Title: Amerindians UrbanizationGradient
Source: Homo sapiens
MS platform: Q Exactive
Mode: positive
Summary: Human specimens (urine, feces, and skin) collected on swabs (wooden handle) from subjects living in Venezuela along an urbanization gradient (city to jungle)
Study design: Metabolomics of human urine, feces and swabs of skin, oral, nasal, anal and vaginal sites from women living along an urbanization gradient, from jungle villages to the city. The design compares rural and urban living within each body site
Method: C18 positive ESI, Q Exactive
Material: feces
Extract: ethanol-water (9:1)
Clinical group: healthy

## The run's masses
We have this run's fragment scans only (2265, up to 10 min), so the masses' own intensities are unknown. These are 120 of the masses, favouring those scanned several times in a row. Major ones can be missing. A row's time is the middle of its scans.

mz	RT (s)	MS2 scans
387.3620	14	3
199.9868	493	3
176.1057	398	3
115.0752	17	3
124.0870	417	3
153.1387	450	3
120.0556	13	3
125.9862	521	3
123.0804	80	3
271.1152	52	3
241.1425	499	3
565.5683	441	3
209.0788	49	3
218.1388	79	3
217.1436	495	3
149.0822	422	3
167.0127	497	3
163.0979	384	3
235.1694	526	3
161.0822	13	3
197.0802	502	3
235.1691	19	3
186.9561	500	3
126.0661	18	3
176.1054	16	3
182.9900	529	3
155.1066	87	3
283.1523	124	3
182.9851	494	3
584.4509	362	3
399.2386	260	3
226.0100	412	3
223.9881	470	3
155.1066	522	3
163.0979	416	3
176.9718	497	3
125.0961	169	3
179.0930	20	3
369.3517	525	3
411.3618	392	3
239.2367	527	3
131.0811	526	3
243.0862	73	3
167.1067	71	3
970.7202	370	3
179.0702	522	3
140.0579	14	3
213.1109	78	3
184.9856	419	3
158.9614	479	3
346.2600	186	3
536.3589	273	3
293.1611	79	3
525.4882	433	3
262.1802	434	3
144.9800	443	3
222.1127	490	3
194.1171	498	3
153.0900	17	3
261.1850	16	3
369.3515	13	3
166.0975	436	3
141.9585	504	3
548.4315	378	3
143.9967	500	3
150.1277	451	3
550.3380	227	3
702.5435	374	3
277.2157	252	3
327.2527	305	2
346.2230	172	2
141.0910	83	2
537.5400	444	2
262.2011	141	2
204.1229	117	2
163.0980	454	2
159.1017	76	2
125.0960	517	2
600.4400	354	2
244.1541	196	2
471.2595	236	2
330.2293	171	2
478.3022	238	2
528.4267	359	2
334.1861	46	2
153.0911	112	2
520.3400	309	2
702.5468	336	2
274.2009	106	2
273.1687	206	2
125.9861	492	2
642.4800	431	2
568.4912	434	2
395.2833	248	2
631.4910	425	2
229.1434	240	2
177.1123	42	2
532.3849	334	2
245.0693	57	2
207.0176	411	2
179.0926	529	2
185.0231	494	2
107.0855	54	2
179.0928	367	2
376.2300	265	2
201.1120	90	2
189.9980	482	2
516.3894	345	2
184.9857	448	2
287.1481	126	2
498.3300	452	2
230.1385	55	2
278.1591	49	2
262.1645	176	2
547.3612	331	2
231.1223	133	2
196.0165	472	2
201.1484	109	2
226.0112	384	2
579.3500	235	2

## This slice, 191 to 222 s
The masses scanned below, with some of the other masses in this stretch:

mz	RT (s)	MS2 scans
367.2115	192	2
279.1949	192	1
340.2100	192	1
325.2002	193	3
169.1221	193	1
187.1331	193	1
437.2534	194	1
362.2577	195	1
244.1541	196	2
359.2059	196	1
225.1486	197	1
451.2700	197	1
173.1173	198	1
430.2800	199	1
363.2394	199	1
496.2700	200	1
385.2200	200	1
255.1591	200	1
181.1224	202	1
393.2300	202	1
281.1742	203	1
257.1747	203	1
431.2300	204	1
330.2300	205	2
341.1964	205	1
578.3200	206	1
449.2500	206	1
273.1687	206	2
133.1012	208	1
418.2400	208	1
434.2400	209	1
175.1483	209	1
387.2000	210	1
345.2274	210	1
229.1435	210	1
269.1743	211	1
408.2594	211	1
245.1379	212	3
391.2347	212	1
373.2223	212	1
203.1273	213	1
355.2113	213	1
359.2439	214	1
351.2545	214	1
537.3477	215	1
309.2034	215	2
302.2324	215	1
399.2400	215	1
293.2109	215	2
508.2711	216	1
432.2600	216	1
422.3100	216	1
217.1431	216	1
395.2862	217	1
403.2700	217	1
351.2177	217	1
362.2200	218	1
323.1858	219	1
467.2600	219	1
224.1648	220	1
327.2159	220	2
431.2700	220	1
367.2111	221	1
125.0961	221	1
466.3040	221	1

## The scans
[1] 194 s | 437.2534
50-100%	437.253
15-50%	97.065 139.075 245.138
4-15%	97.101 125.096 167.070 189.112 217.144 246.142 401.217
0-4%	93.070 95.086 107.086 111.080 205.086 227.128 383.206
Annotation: Formula candidates: C24H37O7+, score 0.68. If C24H37O7+: assigned product ions: 383.206 C20H31O7+, 245.138 C12H21O5+, 227.128 C12H19O4+, 217.144 C11H21O4+, 205.086 C12H13O3+, 189.112 C9H17O4+, 167.070 C9H11O3+, 139.075 C8H11O2+, 111.080 C7H11O+, 107.086 C8H11+, 97.101 C7H13+, 97.065 C6H9O+, 95.086 C7H11+, 93.070 C7H9+.

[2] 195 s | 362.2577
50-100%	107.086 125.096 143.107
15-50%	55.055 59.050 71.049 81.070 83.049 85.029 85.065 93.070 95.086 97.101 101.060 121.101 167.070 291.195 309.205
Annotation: By mass alone: 143.107 C8H15O2+, 107.086 C8H11+, 97.101 C7H13+, 95.086 C7H11+, 93.070 C7H9+, 85.065 C5H9O+, 85.029 C4H5O2+, 83.049 C5H7O+, 81.070 C6H9+, 71.049 C4H7O+, 59.050 C3H7O+, 55.055 C4H7+.

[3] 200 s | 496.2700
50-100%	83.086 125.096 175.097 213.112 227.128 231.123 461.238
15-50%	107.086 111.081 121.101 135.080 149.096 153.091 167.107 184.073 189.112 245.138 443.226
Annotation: By mass alone: 149.096 C10H13O+, 111.081 C7H11O+, 107.086 C8H11+, 83.086 C6H11+.

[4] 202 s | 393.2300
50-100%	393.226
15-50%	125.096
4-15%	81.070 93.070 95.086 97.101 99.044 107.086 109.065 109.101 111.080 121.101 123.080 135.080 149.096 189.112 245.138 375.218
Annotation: By mass alone: 149.096 C10H13O+, 109.101 C8H13+, 109.065 C7H9O+, 107.086 C8H11+, 99.044 C5H7O2+, 97.101 C7H13+, 95.086 C7H11+, 93.070 C7H9+, 81.070 C6H9+. Formula candidates: C19H37O6S+, score 0.19.

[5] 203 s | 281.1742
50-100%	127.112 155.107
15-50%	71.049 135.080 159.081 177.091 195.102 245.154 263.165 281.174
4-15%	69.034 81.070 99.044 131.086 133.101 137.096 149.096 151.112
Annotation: Composition C16H25O4+; not identified further.
Assigned peaks:
- 281.174: C16H25O4+ (precursor)
- 263.165: C16H23O3+ (H2O lost)
- 245.154: C16H21O2+ (2 H2O lost)
- 195.102: C11H15O3+ (C5H10O lost)
- 177.091: C11H13O2+
- 155.107: C9H15O2+
- 151.112: C10H15O+
- 149.096: C10H13O+
- 137.096: C9H13O+
- 135.080: C9H11O+
- 131.086: C10H11+
- 127.112: C8H15O+
- 99.044: C5H7O2+
- 81.070: C6H9+
- 71.049: C4H7O+
- 69.034: C4H5O+

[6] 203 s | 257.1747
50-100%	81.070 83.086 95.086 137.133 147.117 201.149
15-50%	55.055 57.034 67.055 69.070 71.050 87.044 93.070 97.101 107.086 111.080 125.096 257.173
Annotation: Composition C14H25O4+; not identified further.
Assigned peaks:
- 257.173: C14H25O4+ (precursor)
- 201.149: C11H21O3+ (C3H4O lost)
- 147.117: C11H15+
- 137.133: C10H17+
- 111.080: C7H11O+
- 107.086: C8H11+
- 97.101: C7H13+
- 95.086: C7H11+
- 93.070: C7H9+
- 87.044: C4H7O2+
- 83.086: C6H11+
- 81.070: C6H9+
- 71.050: C4H7O+
- 69.070: C5H9+
- 67.055: C5H7+
- 57.034: C3H5O+
- 55.055: C4H7+

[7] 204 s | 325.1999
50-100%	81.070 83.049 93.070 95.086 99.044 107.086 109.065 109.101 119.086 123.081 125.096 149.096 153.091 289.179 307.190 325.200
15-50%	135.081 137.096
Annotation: Composition C18H29O5+; not identified further.
Assigned peaks:
- 325.200: C18H29O5+ (precursor)
- 307.190: C18H27O4+ (H2O lost)
- 289.179: C18H25O3+ (2 H2O lost)
- 153.091: C9H13O2+
- 149.096: C10H13O+
- 137.096: C9H13O+
- 135.081: C9H11O+
- 119.086: C9H11+
- 109.101: C8H13+
- 109.065: C7H9O+
- 107.086: C8H11+
- 99.044: C5H7O2+
- 95.086: C7H11+
- 93.070: C7H9+
- 83.049: C5H7O+
- 81.070: C6H9+

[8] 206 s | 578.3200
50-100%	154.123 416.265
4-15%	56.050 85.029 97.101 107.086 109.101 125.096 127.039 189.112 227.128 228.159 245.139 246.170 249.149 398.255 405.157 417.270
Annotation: Tentative composition C27H48NO12+. A better scan would help confirm this.
Assigned peaks:
- 416.265: C21H38NO7+
- 398.255: C21H36NO6+
- 249.149: C15H21O3+
- 246.170: C12H24NO4+
- 245.139: C12H21O5+
- 228.159: C12H22NO3+
- 227.128: C12H19O4+
- 189.112: C9H17O4+
- 154.123: C9H16NO+
- 127.039: C6H7O3+
- 109.101: C8H13+
- 107.086: C8H11+
- 97.101: C7H13+
- 85.029: C4H5O2+
- 56.050: C3H6N+

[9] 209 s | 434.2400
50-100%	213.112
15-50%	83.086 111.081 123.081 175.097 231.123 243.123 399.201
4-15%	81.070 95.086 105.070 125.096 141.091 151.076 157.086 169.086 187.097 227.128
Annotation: C20H36NO9+; most likely C20H32O9 as [M+NH4]+. No structure assigned.
Assigned peaks:
- 399.201: C20H31O8+ (H2O + NH3 lost)
- 243.123: C12H19O5+
- 231.123: C11H19O5+
- 227.128: C12H19O4+
- 213.112: C11H17O4+
- 187.097: C9H15O4+
- 175.097: C8H15O4+
- 169.086: C9H13O3+
- 157.086: C8H13O3+
- 151.076: C9H11O2+
- 141.091: C8H13O2+
- 111.081: C7H11O+
- 105.070: C8H9+
- 95.086: C7H11+
- 83.086: C6H11+
- 81.070: C6H9+

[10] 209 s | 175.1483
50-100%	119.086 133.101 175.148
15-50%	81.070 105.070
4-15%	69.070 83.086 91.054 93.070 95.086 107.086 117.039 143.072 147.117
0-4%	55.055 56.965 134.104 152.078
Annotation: Composition C13H19+; not identified further.
Assigned peaks:
- 175.148: C13H19+ (precursor)
- 147.117: C11H15+ (C2H4 lost)
- 119.086: C9H11+ (C4H8 lost)
- 107.086: C8H11+ (C5H8 lost)
- 105.070: C8H9+ (C5H10 lost)
- 95.086: C7H11+ (C6H8 lost)
- 93.070: C7H9+ (C6H10 lost)
- 91.054: C7H7+ (C6H12 lost)
- 83.086: C6H11+ (C7H8 lost)
- 81.070: C6H9+ (C7H10 lost)
- 69.070: C5H9+
- 55.055: C4H7+

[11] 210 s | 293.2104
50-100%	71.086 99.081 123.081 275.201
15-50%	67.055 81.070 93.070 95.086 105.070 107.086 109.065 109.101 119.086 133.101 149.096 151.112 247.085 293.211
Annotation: Composition C18H29O3+; not identified further.
Assigned peaks:
- 293.211: C18H29O3+ (precursor)
- 275.201: C18H27O2+ (H2O lost)
- 151.112: C10H15O+
- 149.096: C10H13O+
- 119.086: C9H11+
- 109.101: C8H13+
- 109.065: C7H9O+
- 107.086: C8H11+
- 105.070: C8H9+
- 99.081: C6H11O+
- 95.086: C7H11+
- 93.070: C7H9+
- 81.070: C6H9+
- 71.086: C5H11+
- 67.055: C5H7+

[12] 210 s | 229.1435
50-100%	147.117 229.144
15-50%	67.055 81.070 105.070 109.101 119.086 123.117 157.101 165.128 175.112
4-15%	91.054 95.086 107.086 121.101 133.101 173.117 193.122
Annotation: Level 3: C12H20O4 | [M+H]+ | FA 12:2;O2 or isomer. Only the carbons, unsaturation and extra oxygens of the chain are known.
Assigned peaks:
- 229.144: C12H21O4+ (precursor)
- 193.122: C12H17O2+ (2 H2O lost)
- 175.112: C12H15O+ (3 H2O lost)
- 165.128: C11H17O+ (CH2O2 + H2O lost)
- 157.101: C12H13+
- 147.117: C11H15+
- 123.117: C9H15+
- 119.086: C9H11+
- 109.101: C8H13+
- 107.086: C8H11+
- 105.070: C8H9+
- 95.086: C7H11+
- 91.054: C7H7+
- 81.070: C6H9+
- 67.055: C5H7+

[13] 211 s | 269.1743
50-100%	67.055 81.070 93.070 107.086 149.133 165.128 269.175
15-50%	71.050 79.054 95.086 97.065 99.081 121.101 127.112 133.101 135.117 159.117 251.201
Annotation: Composition C15H25O4+; not identified further.
Assigned peaks:
- 269.175: C15H25O4+ (precursor)
- 165.128: C11H17O+
- 159.117: C12H15+
- 149.133: C11H17+
- 135.117: C10H15+
- 127.112: C8H15O+
- 107.086: C8H11+
- 99.081: C6H11O+
- 97.065: C6H9O+
- 95.086: C7H11+
- 93.070: C7H9+
- 81.070: C6H9+
- 79.054: C6H7+
- 71.050: C4H7O+
- 67.055: C5H7+

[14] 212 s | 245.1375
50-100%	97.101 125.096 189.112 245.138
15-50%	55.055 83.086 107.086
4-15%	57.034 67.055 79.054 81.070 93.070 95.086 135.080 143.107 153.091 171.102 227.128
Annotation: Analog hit: Diethyl 2-methyl-3-oxosuccinate | CCOC(=O)C(=O)C(C)C(=O)OCC | [M+H]+ | delta +42.0470 | +C3H6. So [M+H]+ of C12H20O5. The link is tentative.
Assigned peaks:
- 245.138: C12H21O5+ (precursor)
- 189.112: C9H17O4+ (C3H4O lost)
- 171.102: C9H15O3+ (C3H6O2 lost)
- 153.091: C9H13O2+ (C3H8O3 lost)
- 135.080: C9H11O+
- 107.086: C8H11+
- 97.101: C7H13+
- 93.070: C7H9+
- 83.086: C6H11+
- 81.070: C6H9+
- 79.054: C6H7+
- 67.055: C5H7+
- 57.034: C3H5O+
- 55.055: C4H7+

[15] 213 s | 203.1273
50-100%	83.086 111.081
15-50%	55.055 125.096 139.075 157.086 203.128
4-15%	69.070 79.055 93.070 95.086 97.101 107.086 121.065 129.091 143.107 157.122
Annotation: Composition C10H19O4+; not identified further. Likely class: Fatty Acyls.
Assigned peaks:
- 203.128: C10H19O4+ (precursor)
- 157.122: C9H17O2+ (CH2O2 lost)
- 157.086: C8H13O3+ (C2H6O lost)
- 143.107: C8H15O2+ (C2H4O2 lost)
- 139.075: C8H11O2+
- 129.091: C7H13O2+ (C3H6O2 lost)
- 121.065: C8H9O+
- 111.081: C7H11O+ (C3H8O3 lost)
- 107.086: C8H11+
- 97.101: C7H13+
- 95.086: C7H11+
- 93.070: C7H9+
- 83.086: C6H11+
- 79.055: C6H7+
- 69.070: C5H9+
- 55.055: C4H7+

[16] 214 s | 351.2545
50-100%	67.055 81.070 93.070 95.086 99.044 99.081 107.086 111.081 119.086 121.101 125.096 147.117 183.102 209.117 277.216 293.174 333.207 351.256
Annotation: Tentative composition C21H35O4+.
Assigned peaks:
- 351.256: C21H35O4+ (precursor)
- 293.174: C17H25O4+ (C4H10 lost)
- 277.216: C18H29O2+ (C3H6O2 lost)
- 209.117: C12H17O3+
- 183.102: C10H15O3+
- 147.117: C11H15+
- 119.086: C9H11+
- 111.081: C7H11O+
- 107.086: C8H11+
- 99.081: C6H11O+
- 99.044: C5H7O2+
- 95.086: C7H11+
- 93.070: C7H9+
- 81.070: C6H9+
- 67.055: C5H7+

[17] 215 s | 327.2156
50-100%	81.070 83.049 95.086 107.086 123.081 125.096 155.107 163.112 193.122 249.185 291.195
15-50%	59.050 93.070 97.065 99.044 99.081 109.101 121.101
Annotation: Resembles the [M+H-H2O]+ spectrum of FA 18:3;O2 (m/z 293.2111); the precursor differs by +H2O2. Ion formula C18H31O5+. The scaffold is a hypothesis.
Assigned peaks:
- 193.122: C12H17O2+
- 163.112: C11H15O+
- 155.107: C9H15O2+
- 109.101: C8H13+
- 107.086: C8H11+
- 97.065: C6H9O+
- 95.086: C7H11+
- 93.070: C7H9+
- 83.049: C5H7O+
- 81.070: C6H9+

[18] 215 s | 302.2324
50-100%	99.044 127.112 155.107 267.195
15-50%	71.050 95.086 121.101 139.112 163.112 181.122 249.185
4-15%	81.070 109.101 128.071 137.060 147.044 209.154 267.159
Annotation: C16H32NO4+; most likely C16H28O4 as [M+NH4]+. No structure assigned.
Assigned peaks:
- 267.195: C16H27O3+ (H2O + NH3 lost)
- 249.185: C16H25O2+ (2 H2O + NH3 lost)
- 209.154: C13H21O2+
- 163.112: C11H15O+
- 155.107: C9H15O2+
- 139.112: C9H15O+
- 137.060: C8H9O2+
- 127.112: C8H15O+
- 109.101: C8H13+
- 99.044: C5H7O2+
- 95.086: C7H11+
- 81.070: C6H9+
- 71.050: C4H7O+

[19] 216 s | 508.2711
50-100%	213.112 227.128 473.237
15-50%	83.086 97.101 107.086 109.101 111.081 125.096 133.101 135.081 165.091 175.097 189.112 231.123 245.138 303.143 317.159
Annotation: By mass alone: 135.081 C9H11O+, 111.081 C7H11O+, 109.101 C8H13+, 107.086 C8H11+, 97.101 C7H13+, 83.086 C6H11+. Formula candidates: C27H42NO6S+, score 0.18.

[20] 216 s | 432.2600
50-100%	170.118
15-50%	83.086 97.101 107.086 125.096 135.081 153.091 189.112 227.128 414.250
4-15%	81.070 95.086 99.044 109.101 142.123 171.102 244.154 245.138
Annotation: C21H38NO8+; most likely C21H37NO8 as [M+H]+. No structure assigned.
Assigned peaks:
- 414.250: C21H36NO7+ (H2O lost)
- 245.138: C12H21O5+
- 244.154: C12H22NO4+
- 227.128: C12H19O4+
- 189.112: C9H17O4+
- 171.102: C9H15O3+
- 170.118: C9H16NO2+
- 153.091: C9H13O2+
- 142.123: C8H16NO+
- 135.081: C9H11O+
- 109.101: C8H13+
- 107.086: C8H11+
- 99.044: C5H7O2+
- 97.101: C7H13+
- 95.086: C7H11+
- 83.086: C6H11+
- 81.070: C6H9+

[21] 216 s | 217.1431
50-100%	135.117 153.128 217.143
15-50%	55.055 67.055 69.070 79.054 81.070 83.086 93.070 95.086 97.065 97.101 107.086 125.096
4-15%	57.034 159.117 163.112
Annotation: Composition C11H21O4+; not identified further.
Assigned peaks:
- 217.143: C11H21O4+ (precursor)
- 163.112: C11H15O+ (3 H2O lost)
- 153.128: C10H17O+ (CH2O2 + H2O lost)
- 135.117: C10H15+
- 107.086: C8H11+
- 97.101: C7H13+
- 97.065: C6H9O+
- 95.086: C7H11+
- 93.070: C7H9+
- 83.086: C6H11+
- 81.070: C6H9+
- 79.054: C6H7+
- 69.070: C5H9+
- 67.055: C5H7+
- 57.034: C3H5O+
- 55.055: C4H7+

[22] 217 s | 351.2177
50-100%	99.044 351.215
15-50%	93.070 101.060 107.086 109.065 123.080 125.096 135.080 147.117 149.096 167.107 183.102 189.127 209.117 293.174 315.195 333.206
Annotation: Composition C20H31O5+; not identified further.
Assigned peaks:
- 351.215: C20H31O5+ (precursor)
- 333.206: C20H29O4+ (H2O lost)
- 315.195: C20H27O3+ (2 H2O lost)
- 293.174: C17H25O4+ (C3H6O lost)
- 209.117: C12H17O3+
- 189.127: C13H17O+
- 183.102: C10H15O3+
- 167.107: C10H15O2+
- 149.096: C10H13O+
- 147.117: C11H15+
- 135.080: C9H11O+
- 109.065: C7H9O+
- 107.086: C8H11+
- 101.060: C5H9O2+
- 99.044: C5H7O2+
- 93.070: C7H9+

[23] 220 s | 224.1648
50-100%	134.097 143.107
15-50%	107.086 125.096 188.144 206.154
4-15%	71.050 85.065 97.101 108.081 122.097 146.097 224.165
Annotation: Composition C13H22NO2+; not identified further.
Assigned peaks:
- 224.165: C13H22NO2+ (precursor)
- 206.154: C13H20NO+ (H2O lost)
- 188.144: C13H18N+ (2 H2O lost)
- 146.097: C10H12N+
- 143.107: C8H15O2+ (C5H7N lost)
- 134.097: C9H12N+ (C4H10O2 lost)
- 122.097: C8H12N+
- 108.081: C7H10N+
- 107.086: C8H11+
- 97.101: C7H13+
- 85.065: C5H9O+
- 71.050: C4H7O+

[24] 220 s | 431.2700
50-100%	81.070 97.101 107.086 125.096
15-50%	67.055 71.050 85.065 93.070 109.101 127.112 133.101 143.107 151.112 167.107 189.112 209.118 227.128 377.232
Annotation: By mass alone: 151.112 C10H15O+, 143.107 C8H15O2+, 127.112 C8H15O+, 109.101 C8H13+, 107.086 C8H11+, 97.101 C7H13+, 93.070 C7H9+, 85.065 C5H9O+, 81.070 C6H9+, 71.050 C4H7O+, 67.055 C5H7+. Formula candidates: C20H39N4O4S+, score 0.09.

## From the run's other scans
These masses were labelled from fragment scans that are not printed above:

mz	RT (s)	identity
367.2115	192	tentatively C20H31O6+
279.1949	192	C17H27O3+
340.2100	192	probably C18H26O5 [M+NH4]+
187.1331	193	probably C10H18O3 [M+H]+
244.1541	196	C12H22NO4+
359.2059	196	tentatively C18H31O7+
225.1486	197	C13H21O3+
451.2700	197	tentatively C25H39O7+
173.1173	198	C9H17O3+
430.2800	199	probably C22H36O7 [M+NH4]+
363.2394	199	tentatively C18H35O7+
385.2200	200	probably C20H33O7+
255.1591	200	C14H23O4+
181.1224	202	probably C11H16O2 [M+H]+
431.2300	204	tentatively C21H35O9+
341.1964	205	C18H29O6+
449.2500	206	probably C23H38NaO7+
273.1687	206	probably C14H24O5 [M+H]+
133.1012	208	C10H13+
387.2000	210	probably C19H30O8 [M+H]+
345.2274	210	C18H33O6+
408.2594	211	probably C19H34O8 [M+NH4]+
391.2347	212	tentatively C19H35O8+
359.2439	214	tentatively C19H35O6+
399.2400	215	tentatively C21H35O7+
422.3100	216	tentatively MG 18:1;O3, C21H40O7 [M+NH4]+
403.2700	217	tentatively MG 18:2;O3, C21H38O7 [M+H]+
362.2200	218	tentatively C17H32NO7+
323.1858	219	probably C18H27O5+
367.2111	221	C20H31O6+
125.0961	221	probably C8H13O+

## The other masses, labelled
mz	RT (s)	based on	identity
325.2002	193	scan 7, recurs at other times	C18H29O5+ (perhaps background, or a peak's tail)
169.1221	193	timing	probably [M+H-H2O]+ of the molecule that gives 187.1331 (C10H18O3)
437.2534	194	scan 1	unlabelled
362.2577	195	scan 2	unlabelled
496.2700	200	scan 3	unlabelled
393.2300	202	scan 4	unlabelled
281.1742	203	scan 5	C16H25O4+
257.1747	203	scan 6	C14H25O4+
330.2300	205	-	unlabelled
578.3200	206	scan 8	tentatively C27H48NO12+
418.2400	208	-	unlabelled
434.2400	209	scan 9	probably C20H32O9 [M+NH4]+
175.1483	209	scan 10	C13H19+
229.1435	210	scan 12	tentatively FA 12:2;O2 or an isomer, C12H20O4 [M+H]+
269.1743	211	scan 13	C15H25O4+
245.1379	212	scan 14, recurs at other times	probably C12H20O5 [M+H]+ (perhaps background, or a peak's tail)
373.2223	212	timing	probably [M+H-H2O]+ of the molecule that gives 408.2594 (C19H34O8)
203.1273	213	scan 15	C10H19O4+
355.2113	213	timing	probably [M+H-2H2O]+ of the molecule that gives 408.2594 (C19H34O8)
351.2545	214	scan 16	tentatively C21H35O4+
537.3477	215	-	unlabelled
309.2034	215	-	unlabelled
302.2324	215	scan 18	probably C16H28O4 [M+NH4]+
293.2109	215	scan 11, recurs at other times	C18H29O3+ (perhaps background, or a peak's tail)
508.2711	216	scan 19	unlabelled
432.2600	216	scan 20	probably C21H37NO8 [M+H]+
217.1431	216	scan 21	C11H21O4+
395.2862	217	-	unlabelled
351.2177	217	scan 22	C20H31O5+
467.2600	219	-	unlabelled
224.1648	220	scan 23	C13H22NO2+
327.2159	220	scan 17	C18H31O5+
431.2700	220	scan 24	unlabelled
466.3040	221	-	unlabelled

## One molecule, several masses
- At 193 s, 2 masses probably come from one molecule, C10H18O3: 187.1331 [M+H]+ and 169.1221 [M+H-H2O]+.
- At 211 s, 3 masses probably come from one molecule, C19H34O8: 408.2594 [M+NH4]+, 373.2223 [M+H-H2O]+ and 355.2113 [M+H-2H2O]+.